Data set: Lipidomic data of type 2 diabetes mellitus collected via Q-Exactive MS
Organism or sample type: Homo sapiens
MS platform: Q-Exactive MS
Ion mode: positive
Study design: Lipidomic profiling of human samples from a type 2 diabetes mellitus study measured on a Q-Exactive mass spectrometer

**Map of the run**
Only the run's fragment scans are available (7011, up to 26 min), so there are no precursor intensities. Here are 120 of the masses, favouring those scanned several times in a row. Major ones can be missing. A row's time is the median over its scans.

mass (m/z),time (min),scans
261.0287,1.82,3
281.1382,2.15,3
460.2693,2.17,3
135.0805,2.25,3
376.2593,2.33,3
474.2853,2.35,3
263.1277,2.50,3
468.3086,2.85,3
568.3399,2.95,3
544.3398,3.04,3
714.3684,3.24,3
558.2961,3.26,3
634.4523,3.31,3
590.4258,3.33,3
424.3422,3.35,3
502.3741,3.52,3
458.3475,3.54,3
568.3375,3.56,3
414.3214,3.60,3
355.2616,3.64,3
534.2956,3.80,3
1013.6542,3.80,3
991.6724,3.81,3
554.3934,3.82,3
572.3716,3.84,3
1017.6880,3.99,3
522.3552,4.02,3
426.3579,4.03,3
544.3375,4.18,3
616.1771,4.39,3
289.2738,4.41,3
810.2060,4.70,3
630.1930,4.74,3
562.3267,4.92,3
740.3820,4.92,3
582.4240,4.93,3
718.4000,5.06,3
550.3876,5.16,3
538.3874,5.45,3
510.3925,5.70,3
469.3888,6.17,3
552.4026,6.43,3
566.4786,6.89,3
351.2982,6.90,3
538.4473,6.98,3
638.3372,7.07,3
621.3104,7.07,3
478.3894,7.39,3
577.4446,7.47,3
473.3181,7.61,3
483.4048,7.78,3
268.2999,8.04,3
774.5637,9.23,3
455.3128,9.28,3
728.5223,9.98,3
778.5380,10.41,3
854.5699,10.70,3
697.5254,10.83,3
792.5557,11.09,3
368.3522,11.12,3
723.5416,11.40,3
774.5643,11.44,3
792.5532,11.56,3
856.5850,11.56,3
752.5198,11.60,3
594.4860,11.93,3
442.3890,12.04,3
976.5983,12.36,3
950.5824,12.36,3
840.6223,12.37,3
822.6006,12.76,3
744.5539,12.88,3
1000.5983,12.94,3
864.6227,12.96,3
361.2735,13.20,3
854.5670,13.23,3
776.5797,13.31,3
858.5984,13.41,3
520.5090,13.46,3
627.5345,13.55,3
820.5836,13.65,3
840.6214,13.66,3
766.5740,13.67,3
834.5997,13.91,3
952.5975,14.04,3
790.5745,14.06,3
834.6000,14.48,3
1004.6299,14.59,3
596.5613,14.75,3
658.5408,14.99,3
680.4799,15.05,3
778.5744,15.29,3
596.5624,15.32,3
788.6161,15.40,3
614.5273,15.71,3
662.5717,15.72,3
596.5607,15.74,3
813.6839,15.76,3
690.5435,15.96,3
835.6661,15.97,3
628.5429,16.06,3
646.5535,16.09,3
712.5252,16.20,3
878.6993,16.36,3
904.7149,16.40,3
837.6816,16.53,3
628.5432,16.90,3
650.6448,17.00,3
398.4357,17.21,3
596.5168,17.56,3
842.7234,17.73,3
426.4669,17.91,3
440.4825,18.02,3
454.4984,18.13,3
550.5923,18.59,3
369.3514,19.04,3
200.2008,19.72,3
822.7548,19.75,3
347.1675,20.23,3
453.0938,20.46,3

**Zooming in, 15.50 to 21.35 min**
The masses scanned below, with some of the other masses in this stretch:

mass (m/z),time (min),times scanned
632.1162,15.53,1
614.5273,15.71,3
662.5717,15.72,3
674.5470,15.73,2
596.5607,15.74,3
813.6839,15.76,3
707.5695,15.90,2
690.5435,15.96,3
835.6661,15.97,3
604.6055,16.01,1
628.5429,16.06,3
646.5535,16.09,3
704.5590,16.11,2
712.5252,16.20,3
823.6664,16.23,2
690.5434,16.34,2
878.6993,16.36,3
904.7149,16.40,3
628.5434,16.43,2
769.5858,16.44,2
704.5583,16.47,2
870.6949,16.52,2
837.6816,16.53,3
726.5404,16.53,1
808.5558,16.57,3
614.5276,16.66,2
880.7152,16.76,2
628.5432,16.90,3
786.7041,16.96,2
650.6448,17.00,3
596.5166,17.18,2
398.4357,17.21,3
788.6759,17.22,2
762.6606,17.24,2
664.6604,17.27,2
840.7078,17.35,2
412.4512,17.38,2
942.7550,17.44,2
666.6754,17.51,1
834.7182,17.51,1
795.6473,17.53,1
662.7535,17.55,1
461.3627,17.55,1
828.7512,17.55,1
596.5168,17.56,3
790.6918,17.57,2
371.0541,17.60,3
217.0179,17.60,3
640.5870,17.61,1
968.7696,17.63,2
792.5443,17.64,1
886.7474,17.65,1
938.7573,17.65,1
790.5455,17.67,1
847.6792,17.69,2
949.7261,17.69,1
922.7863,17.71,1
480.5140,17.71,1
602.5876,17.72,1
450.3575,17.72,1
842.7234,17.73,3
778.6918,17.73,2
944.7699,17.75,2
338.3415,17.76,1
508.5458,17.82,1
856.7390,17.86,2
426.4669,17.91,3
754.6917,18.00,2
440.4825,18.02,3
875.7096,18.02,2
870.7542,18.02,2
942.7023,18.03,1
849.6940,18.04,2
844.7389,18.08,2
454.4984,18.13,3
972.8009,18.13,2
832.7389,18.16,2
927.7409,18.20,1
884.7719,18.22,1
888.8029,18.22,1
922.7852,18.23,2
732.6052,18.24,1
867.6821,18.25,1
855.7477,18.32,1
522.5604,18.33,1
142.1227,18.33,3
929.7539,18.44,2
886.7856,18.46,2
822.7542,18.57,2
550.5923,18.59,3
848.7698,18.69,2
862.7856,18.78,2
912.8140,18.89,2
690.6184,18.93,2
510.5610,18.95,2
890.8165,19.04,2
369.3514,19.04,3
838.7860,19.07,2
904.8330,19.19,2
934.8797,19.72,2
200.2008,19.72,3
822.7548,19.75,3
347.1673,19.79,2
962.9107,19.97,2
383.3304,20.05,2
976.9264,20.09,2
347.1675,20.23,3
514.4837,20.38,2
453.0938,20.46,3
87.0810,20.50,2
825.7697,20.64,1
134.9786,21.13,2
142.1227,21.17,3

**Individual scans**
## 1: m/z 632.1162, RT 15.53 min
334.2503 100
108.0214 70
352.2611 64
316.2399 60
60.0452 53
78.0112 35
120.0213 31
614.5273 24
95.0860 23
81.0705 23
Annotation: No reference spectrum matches. Formula: undetermined. Low-mass fragments fit 95.0860 C7H11+, 81.0705 C6H9+.

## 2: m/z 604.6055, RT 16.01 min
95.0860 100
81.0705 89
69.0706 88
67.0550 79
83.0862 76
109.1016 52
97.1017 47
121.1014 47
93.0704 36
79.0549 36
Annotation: Tentative composition C40H78NO2+. Confidence 0.78.
Peak formulas, by exact mass: 67.0550 C5H7+; 69.0706 C5H9+; 79.0549 C6H7+; 81.0705 C6H9+; 83.0862 C6H11+; 93.0704 C7H9+; 95.0860 C7H11+; 97.1017 C7H13+; 109.1016 C8H13+; 121.1014 C9H13+

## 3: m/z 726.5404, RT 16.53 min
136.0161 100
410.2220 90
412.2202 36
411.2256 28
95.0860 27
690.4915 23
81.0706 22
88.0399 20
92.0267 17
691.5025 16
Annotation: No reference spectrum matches. Formula: undetermined. Low-mass fragments fit 95.0860 C7H11+, 88.0399 C3H6NO2+, 81.0706 C6H9+.

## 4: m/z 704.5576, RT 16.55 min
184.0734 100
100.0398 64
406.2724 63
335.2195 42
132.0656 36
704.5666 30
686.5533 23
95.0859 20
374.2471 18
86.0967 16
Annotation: Lipid: PC O-31:1 (C39H78NO7P, [M+H]+).
Peak formulas, by exact mass: 86.0967 C5H12N+; 95.0859 C7H11+; 100.0398 C4H6NO2+; 132.0656 C5H10NO3+; 184.0734 C5H15NO4P+; 374.2471 C19H37NO4P+; 406.2724 C20H41NO5P+; 704.5666 precursor

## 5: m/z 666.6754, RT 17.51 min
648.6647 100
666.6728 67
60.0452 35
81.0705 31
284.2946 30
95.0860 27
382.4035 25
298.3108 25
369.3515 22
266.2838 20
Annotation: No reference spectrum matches. Formula: undetermined. Low-mass fragments fit 95.0860 C7H11+, 81.0705 C6H9+.

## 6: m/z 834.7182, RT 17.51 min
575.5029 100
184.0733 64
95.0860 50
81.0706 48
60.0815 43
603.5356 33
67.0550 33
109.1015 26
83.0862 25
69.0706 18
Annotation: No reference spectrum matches. Formula: undetermined. Low-mass fragments fit 109.1015 C8H13+, 95.0860 C7H11+, 83.0862 C6H11+, 81.0706 C6H9+, 69.0706 C5H9+, 67.0550 C5H7+.

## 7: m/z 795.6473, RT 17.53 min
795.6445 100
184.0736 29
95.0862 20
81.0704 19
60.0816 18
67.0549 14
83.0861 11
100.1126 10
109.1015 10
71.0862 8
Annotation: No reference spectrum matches. Formula: undetermined. Low-mass fragments fit 109.1015 C8H13+, 100.1126 C6H14N+, 95.0862 C7H11+, 83.0861 C6H11+, 81.0704 C6H9+, 71.0862 C5H11+, 67.0549 C5H7+.

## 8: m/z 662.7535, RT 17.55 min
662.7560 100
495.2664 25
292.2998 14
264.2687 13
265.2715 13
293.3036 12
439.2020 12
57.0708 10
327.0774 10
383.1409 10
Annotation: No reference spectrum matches. Formula: undetermined.

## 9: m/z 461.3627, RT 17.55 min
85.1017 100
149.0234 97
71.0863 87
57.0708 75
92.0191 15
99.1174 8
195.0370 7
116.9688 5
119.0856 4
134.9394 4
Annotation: [M+H]+ of C29H48O4; a weak lead is CC(C)CCCCCCCCOC(=O)c1ccccc1C(=O)OCCCCCCCC(C)C or something close to it. Confidence 0.51. Class: Benzene and substituted derivatives.
Candidates for C29H48O4 [M+H]+, with the chance of each: CC(C)CCCCCCCCOC(=O)c1ccccc1C(=O)OCCCCCCCC(C)C, p=16%; 1-O-decyl 2-O-undecyl benzene-1,2-dicarboxylate, CCCCCCCCCCCOC(=O)c1ccccc1C(=O)OCCCCCCCCCC, p=8%; CC(C)CCCCCCCCCCOC(=O)c1ccccc1C(=O)OCCCCCC(C)C, p=5%; 1-O-decyl 2-O-(9-methyldecyl) benzene-1,2-dicarboxylate, CCCCCCCCCCOC(=O)c1ccccc1C(=O)OCCCCCCCCC(C)C, p=4%; 2-O-(8-methylnonyl) 1-O-undecyl benzene-1,2-dicarboxylate, CCCCCCCCCCCOC(=O)c1ccccc1C(=O)OCCCCCCCC(C)C, p=3%; not listed, p=64%
Peak formulas, by exact mass: 57.0708 C4H9+; 71.0863 C5H11+; 85.1017 C6H13+; 99.1174 C7H15+; 119.0856 C9H11+; 149.0234 C8H5O3+

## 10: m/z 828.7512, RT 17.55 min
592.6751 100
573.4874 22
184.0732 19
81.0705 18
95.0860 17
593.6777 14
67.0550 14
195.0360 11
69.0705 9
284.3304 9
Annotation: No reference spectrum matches. Formula: undetermined. Low-mass fragments fit 95.0860 C7H11+, 81.0705 C6H9+, 69.0705 C5H9+, 67.0550 C5H7+.

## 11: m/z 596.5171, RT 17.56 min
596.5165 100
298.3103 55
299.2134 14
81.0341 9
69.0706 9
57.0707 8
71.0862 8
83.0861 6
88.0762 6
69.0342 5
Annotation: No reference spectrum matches. Formula: undetermined. Low-mass fragments fit 88.0762 C4H10NO+, 83.0861 C6H11+, 81.0341 C5H5O+, 71.0862 C5H11+, 69.0706 C5H9+, 69.0342 C4H5O+.

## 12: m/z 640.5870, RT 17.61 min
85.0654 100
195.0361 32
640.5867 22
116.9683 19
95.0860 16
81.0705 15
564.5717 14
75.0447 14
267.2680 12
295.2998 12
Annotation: Tentative composition C39H78NO5+. Confidence 0.59.
Peak formulas, by exact mass: 75.0447 C3H7O2+; 81.0705 C6H9+; 85.0654 C5H9O+; 95.0860 C7H11+; 295.2998 C20H39O+; 564.5717 C37H74NO2+; 640.5867 precursor

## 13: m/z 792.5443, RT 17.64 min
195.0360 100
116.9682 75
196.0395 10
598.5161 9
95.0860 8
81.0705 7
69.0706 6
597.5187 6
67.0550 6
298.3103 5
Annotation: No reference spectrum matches. Formula: undetermined. Low-mass fragments fit 95.0860 C7H11+, 81.0705 C6H9+, 69.0706 C5H9+, 67.0550 C5H7+.

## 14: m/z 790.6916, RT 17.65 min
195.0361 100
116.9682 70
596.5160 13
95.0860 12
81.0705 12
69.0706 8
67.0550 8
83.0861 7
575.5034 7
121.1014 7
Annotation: Composition C49H92NO6+; not identified further. Much of the strong signal is not assigned to this ion.

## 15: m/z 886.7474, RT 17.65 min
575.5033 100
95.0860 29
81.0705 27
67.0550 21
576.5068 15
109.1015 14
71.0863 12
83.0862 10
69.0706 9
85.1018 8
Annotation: Composition C55H100NO7+; not identified further.

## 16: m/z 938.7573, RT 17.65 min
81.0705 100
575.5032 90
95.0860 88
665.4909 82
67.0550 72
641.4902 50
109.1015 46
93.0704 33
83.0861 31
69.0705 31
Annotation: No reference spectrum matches. Formula: undetermined. Low-mass fragments fit 109.1015 C8H13+, 95.0860 C7H11+, 93.0704 C7H9+, 83.0861 C6H11+, 81.0705 C6H9+, 69.0705 C5H9+, 67.0550 C5H7+.

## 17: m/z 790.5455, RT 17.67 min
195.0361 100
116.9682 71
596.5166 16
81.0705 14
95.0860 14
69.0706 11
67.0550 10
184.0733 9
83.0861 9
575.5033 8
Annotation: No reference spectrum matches. Formula: undetermined. Low-mass fragments fit 95.0860 C7H11+, 83.0861 C6H11+, 81.0705 C6H9+, 69.0706 C5H9+, 67.0550 C5H7+.

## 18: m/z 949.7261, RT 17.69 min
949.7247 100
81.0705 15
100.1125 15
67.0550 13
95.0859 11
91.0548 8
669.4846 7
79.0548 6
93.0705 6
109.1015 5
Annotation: Likely formula C61H98O6 ([M+Na]+, ion C61H98NaO6+). Confidence 0.87. Class: Glycerolipids.
Peak formulas, by exact mass: 67.0550 C5H7+; 79.0548 C6H7+; 81.0705 C6H9+; 91.0548 C7H7+; 93.0705 C7H9+; 95.0859 C7H11+; 109.1015 C8H13+; 949.7247 precursor

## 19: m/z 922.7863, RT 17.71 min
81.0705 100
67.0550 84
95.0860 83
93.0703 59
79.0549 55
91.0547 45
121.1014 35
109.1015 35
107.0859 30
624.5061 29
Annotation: Tentative composition C59H104NO6+. Confidence 0.78.
Peak formulas, by exact mass: 67.0550 C5H7+; 79.0549 C6H7+; 81.0705 C6H9+; 91.0547 C7H7+; 93.0703 C7H9+; 95.0860 C7H11+; 107.0859 C8H11+; 109.1015 C8H13+; 121.1014 C9H13+

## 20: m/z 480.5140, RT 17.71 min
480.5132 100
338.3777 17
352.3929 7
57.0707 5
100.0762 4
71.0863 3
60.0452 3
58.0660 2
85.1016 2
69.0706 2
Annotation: Composition C32H66NO+; not identified further.

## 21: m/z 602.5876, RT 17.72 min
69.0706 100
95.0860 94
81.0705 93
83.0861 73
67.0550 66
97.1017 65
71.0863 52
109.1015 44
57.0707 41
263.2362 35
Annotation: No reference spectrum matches. Ranked ion formulas (unconfirmed): C40H76NO2+, score 0.84. Assuming C40H76NO2+: assigned ions: 109.1015 C8H13+, 97.1017 C7H13+, 95.0860 C7H11+, 83.0861 C6H11+, 81.0705 C6H9+, 71.0863 C5H11+, 69.0706 C5H9+, 67.0550 C5H7+, 57.0707 C4H9+.

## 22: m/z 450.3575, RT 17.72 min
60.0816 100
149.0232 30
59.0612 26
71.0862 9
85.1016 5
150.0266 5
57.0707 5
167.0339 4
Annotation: Tentative composition C27H48NO4+. Another ion of the same compound would help confirm this. Confidence 0.54.
Peak formulas, by exact mass: 57.0707 C4H9+; 71.0862 C5H11+; 85.1016 C6H13+; 149.0232 C8H5O3+; 167.0339 C8H7O4+

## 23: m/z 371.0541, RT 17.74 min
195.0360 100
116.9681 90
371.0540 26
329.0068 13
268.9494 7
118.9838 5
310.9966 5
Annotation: Likely metal adduct ion. Confidence 0.78.

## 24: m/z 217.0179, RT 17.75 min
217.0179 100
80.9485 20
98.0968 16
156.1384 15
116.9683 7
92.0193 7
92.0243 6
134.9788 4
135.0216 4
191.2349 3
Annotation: Likely inorganic or metal-containing ion. A better scan would help confirm this. Confidence 0.78.

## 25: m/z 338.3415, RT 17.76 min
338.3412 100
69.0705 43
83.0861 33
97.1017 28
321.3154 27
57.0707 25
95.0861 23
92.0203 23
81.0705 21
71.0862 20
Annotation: A weak lead: FA 22:1 amide, C22H43NO, [M+H]+. Confidence 0.57.
Peak formulas, by exact mass: 57.0707 C4H9+; 69.0705 C5H9+; 71.0862 C5H11+; 81.0705 C6H9+; 83.0861 C6H11+; 95.0861 C7H11+; 97.1017 C7H13+; 321.3154 C22H41O+; 338.3412 precursor

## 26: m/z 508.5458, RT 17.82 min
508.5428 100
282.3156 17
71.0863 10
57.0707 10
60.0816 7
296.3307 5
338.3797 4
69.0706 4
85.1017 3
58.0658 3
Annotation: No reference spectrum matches. Formula: undetermined. Low-mass fragments fit 85.1017 C6H13+, 71.0863 C5H11+, 69.0706 C5H9+, 58.0658 C3H8N+.

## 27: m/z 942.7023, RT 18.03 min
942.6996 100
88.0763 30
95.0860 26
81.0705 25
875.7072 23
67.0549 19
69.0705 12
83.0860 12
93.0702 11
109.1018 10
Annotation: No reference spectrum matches. Formula: undetermined. Low-mass fragments fit 109.1018 C8H13+, 95.0860 C7H11+, 93.0702 C7H9+, 88.0763 C4H10NO+, 83.0860 C6H11+, 81.0705 C6H9+, 69.0705 C5H9+, 67.0549 C5H7+.

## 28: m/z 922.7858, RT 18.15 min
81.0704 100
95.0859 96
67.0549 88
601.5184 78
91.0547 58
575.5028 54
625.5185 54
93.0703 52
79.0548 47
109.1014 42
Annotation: [M+NH4]+ of TG 56:7, C59H100O6 (rule-based lipid annotation).
Peak formulas, by exact mass: 67.0549 C5H7+; 79.0548 C6H7+; 81.0704 C6H9+; 91.0547 C7H7+; 93.0703 C7H9+; 95.0859 C7H11+; 109.1014 C8H13+

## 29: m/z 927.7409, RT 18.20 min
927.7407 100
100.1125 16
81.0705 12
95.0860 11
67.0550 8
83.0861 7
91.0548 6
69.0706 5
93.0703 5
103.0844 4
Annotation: Comes out with scan 28, and together they fit one molecule, C59H100O6, as [M+NH4]+ there and [M+Na]+ here. The ion is then C59H100NaO6+.
Peak formulas, by exact mass: 67.0550 C5H7+; 69.0706 C5H9+; 81.0705 C6H9+; 83.0861 C6H11+; 91.0548 C7H7+; 93.0703 C7H9+; 95.0860 C7H11+; 927.7407 precursor

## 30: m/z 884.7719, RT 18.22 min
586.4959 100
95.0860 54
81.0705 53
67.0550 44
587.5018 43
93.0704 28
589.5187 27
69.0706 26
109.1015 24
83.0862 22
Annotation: Tentative composition C56H102NO6+. Confidence 0.80.
Peak formulas, by exact mass: 67.0550 C5H7+; 69.0706 C5H9+; 81.0705 C6H9+; 83.0862 C6H11+; 93.0704 C7H9+; 95.0860 C7H11+; 109.1015 C8H13+; 586.4959 C38H66O4+•

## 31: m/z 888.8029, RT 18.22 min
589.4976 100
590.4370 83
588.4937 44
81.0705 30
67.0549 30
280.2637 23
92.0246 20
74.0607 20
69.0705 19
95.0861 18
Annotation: Tentative composition C56H106NO6+. A better scan would help confirm this.

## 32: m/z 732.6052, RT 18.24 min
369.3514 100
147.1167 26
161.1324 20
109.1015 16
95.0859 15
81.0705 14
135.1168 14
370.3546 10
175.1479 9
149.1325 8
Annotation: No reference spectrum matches. Formula: undetermined. Low-mass fragments fit 149.1325 C11H17+, 135.1168 C10H15+, 109.1015 C8H13+, 95.0859 C7H11+, 81.0705 C6H9+.

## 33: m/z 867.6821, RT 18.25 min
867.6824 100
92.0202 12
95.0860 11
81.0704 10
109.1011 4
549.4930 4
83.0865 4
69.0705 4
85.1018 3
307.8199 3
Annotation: Tentative composition C51H96O8P+. A better scan would help confirm this. Confidence 0.72.
Candidates for C51H95O8P [M+H]+, with the chance of each: CCC=CCC=CCC=CCCCCCCCCCC(=O)OC(COC(=O)CCCCCCCCCCCCCCCCCCCCCCCCCC)COP(=O)(O)OC, p=8%; CCCCCC=CCC=CCC=CCCCCCCCCC(=O)OC(COC(=O)CCCCCCCCCCCCCCCCCCCCCCC)COP(=O)(O)OCC, p=6%; CCC=CCC=CCC=CCCCCCCCCCC(=O)OC(COC(=O)CCCCCCCCCCCCCCCCCCCCCCCCC)COP(=O)(O)OCC, p=5%; CCCCCC=CCC=CCC=CCCCCCCCCC(=O)OC(COC(=O)CCCCCCCCCCCCCCCCCCCCCCCC)COP(=O)(O)OC, p=4%; not listed, p=77%
Peak formulas, by exact mass: 69.0705 C5H9+; 81.0704 C6H9+; 83.0865 C6H11+; 85.1018 C6H13+; 95.0860 C7H11+; 109.1011 C8H13+; 867.6824 precursor

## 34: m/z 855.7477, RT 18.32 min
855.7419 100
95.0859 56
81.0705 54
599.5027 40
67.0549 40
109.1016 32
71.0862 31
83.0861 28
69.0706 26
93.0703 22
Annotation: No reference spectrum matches. Formula: undetermined. Low-mass fragments fit 109.1016 C8H13+, 95.0859 C7H11+, 93.0703 C7H9+, 83.0861 C6H11+, 81.0705 C6H9+, 71.0862 C5H11+, 69.0706 C5H9+, 67.0549 C5H7+.

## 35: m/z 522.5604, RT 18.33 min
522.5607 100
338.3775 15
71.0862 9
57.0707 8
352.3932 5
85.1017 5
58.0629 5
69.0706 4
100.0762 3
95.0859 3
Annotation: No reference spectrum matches. Formula: undetermined. Low-mass fragments fit 100.0762 C5H10NO+, 95.0859 C7H11+, 85.1017 C6H13+, 71.0862 C5H11+, 69.0706 C5H9+.

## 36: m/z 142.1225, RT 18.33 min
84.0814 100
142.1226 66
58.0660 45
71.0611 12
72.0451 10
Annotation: Likely formula C8H15NO ([M+H]+, ion C8H16NO+). Confidence 0.72.
Peak formulas, by exact mass: 58.0660 C3H8N+; 72.0451 C3H6NO+; 84.0814 C5H10N+; 142.1226 precursor

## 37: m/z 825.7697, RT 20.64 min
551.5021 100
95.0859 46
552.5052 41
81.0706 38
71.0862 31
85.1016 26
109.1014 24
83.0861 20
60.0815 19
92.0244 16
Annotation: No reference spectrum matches. Formula: undetermined. Low-mass fragments fit 109.1014 C8H13+, 95.0859 C7H11+, 92.0244 C4H2N3+, 85.1016 C6H13+, 83.0861 C6H11+, 81.0706 C6H9+, 71.0862 C5H11+, 60.0815 C3H10N+.

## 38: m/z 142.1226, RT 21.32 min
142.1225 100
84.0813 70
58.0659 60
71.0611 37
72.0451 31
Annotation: Likely formula C8H15NO ([M+H]+, ion C8H16NO+). Confidence 0.72.
Peak formulas, by exact mass: 58.0659 C3H8N+; 72.0451 C3H6NO+; 84.0813 C5H10N+; 142.1225 precursor

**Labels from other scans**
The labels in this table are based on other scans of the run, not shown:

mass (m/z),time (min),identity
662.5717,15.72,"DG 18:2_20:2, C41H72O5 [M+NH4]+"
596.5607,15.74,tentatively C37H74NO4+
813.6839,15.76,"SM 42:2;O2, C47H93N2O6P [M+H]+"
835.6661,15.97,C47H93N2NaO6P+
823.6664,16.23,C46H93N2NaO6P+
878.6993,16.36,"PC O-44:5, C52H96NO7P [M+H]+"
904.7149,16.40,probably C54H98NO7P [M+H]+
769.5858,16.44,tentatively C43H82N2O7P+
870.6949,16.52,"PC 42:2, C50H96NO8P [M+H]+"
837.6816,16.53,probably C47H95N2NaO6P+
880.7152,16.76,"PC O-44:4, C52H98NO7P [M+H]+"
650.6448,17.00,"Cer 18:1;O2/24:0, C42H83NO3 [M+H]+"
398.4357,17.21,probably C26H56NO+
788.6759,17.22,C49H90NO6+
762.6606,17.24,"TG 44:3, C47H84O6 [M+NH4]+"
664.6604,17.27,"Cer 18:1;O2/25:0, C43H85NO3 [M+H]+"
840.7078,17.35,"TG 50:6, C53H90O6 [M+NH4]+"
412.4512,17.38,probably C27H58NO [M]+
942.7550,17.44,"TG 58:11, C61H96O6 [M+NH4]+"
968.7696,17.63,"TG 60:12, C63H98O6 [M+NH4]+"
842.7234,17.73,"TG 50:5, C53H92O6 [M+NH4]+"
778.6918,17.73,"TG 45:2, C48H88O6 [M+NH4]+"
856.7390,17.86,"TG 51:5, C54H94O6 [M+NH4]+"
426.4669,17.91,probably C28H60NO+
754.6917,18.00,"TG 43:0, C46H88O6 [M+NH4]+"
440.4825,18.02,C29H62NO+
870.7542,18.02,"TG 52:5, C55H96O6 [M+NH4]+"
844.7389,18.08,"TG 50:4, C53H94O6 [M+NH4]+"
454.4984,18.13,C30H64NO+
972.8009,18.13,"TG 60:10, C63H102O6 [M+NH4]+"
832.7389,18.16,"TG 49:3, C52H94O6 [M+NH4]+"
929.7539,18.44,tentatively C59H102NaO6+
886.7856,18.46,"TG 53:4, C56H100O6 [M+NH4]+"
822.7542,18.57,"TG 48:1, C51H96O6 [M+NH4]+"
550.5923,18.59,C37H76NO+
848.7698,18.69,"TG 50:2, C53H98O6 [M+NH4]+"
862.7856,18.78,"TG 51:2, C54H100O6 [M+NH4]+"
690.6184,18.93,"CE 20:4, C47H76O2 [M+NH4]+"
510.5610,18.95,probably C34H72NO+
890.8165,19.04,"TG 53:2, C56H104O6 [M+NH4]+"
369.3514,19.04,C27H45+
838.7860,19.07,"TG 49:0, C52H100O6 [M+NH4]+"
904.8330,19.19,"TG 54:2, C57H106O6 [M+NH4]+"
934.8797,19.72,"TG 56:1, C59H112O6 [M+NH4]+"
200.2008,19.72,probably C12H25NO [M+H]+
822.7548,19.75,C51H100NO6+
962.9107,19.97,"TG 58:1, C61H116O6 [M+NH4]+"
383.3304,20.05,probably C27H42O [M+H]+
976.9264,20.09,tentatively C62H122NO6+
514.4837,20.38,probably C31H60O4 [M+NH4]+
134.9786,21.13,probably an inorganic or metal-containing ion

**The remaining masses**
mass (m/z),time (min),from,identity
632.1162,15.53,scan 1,unlabelled
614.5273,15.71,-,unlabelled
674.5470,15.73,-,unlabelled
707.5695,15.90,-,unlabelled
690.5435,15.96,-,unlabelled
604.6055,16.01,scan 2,tentatively C40H78NO2+
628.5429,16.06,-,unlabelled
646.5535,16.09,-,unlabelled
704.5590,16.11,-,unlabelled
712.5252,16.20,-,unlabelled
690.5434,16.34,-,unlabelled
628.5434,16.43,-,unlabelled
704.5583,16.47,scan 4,"PC O-31:1, C39H78NO7P [M+H]+"
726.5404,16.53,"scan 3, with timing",probably [M+Na]+ of the molecule that gives 704.5583 (PC O-31:1)
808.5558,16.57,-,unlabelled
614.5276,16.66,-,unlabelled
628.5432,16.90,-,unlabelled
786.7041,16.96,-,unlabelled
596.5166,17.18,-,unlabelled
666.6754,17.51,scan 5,unlabelled
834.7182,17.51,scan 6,unlabelled
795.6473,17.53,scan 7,unlabelled
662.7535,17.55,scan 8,unlabelled
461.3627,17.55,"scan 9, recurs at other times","tentatively CC(C)CCCCCCCCOC(=O)c1ccccc1C(=O)OCCCCCCCC(C)C or an isomer, C29H48O4 [M+H]+, usually a lab contaminant (perhaps background, or a peak's tail)"
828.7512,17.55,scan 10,unlabelled
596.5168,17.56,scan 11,unlabelled
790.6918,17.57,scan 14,probably C49H92NO6+ (the spectrum may be mixed)
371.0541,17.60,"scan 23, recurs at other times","probably a metal adduct ion (perhaps background, or a peak's tail)"
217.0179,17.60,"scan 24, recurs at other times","probably an inorganic or metal-containing ion (perhaps background, or a peak's tail)"
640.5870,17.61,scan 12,tentatively C39H78NO5+
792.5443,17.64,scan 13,unlabelled
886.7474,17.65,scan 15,probably C55H100NO7+
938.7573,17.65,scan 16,unlabelled
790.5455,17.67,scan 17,unlabelled
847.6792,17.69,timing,probably [M+Na]+ of the molecule that gives 842.7234 (TG 50:5)
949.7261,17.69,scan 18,probably C61H98O6 [M+Na]+
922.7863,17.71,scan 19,tentatively C59H104NO6+
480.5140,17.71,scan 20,probably C32H66NO+
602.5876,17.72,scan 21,unlabelled
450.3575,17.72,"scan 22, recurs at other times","tentatively C27H48NO4+ (perhaps background, or a peak's tail)"
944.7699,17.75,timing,probably [M+NH4]+ of the molecule that gives 949.7261 (C61H98O6)
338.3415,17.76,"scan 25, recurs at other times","tentatively FA 22:1 amide, C22H43NO [M+H]+, usually a lab contaminant (perhaps background, or a peak's tail)"
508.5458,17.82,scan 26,unlabelled
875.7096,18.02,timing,probably [M+Na]+ of the molecule that gives 870.7542 (TG 52:5)
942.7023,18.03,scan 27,unlabelled
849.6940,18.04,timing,probably [M+Na]+ of the molecule that gives 844.7389 (TG 50:4)
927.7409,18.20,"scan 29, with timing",probably [M+Na]+ of the molecule that gives 922.7852 (TG 56:7)
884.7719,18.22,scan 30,tentatively C56H102NO6+
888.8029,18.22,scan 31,tentatively C56H106NO6+
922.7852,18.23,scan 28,"TG 56:7, C59H100O6 [M+NH4]+"
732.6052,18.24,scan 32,unlabelled
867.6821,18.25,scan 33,tentatively C51H96O8P+
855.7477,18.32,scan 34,unlabelled
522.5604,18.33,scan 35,unlabelled
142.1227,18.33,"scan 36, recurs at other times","probably C8H15NO [M+H]+ (perhaps background, or a peak's tail)"
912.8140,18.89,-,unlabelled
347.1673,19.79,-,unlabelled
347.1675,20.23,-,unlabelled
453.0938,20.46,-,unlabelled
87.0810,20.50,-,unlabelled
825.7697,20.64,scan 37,unlabelled
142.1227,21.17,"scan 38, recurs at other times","probably C8H15NO [M+H]+ (perhaps background, or a peak's tail)"

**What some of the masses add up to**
- At 16.47 min, 2 masses probably come from one molecule, PC O-31:1 (C39H78NO7P): 704.5583 [M+H]+ and 726.5404 [M+Na]+.
- At 17.69 min, 2 masses probably come from one molecule, C61H98O6: 949.7261 [M+Na]+ and 944.7699 [M+NH4]+.
- At 17.73 min, 2 masses probably come from one molecule, TG 50:5 (C53H92O6): 842.7234 [M+NH4]+ and 847.6792 [M+Na]+.
- At 18.02 min, 2 masses probably come from one molecule, TG 52:5 (C55H96O6): 870.7542 [M+NH4]+ and 875.7096 [M+Na]+.
- At 18.08 min, 2 masses probably come from one molecule, TG 50:4 (C53H94O6): 844.7389 [M+NH4]+ and 849.6940 [M+Na]+.
- At 18.23 min, 2 masses probably come from one molecule, TG 56:7 (C59H100O6): 922.7852 [M+NH4]+ and 927.7409 [M+Na]+.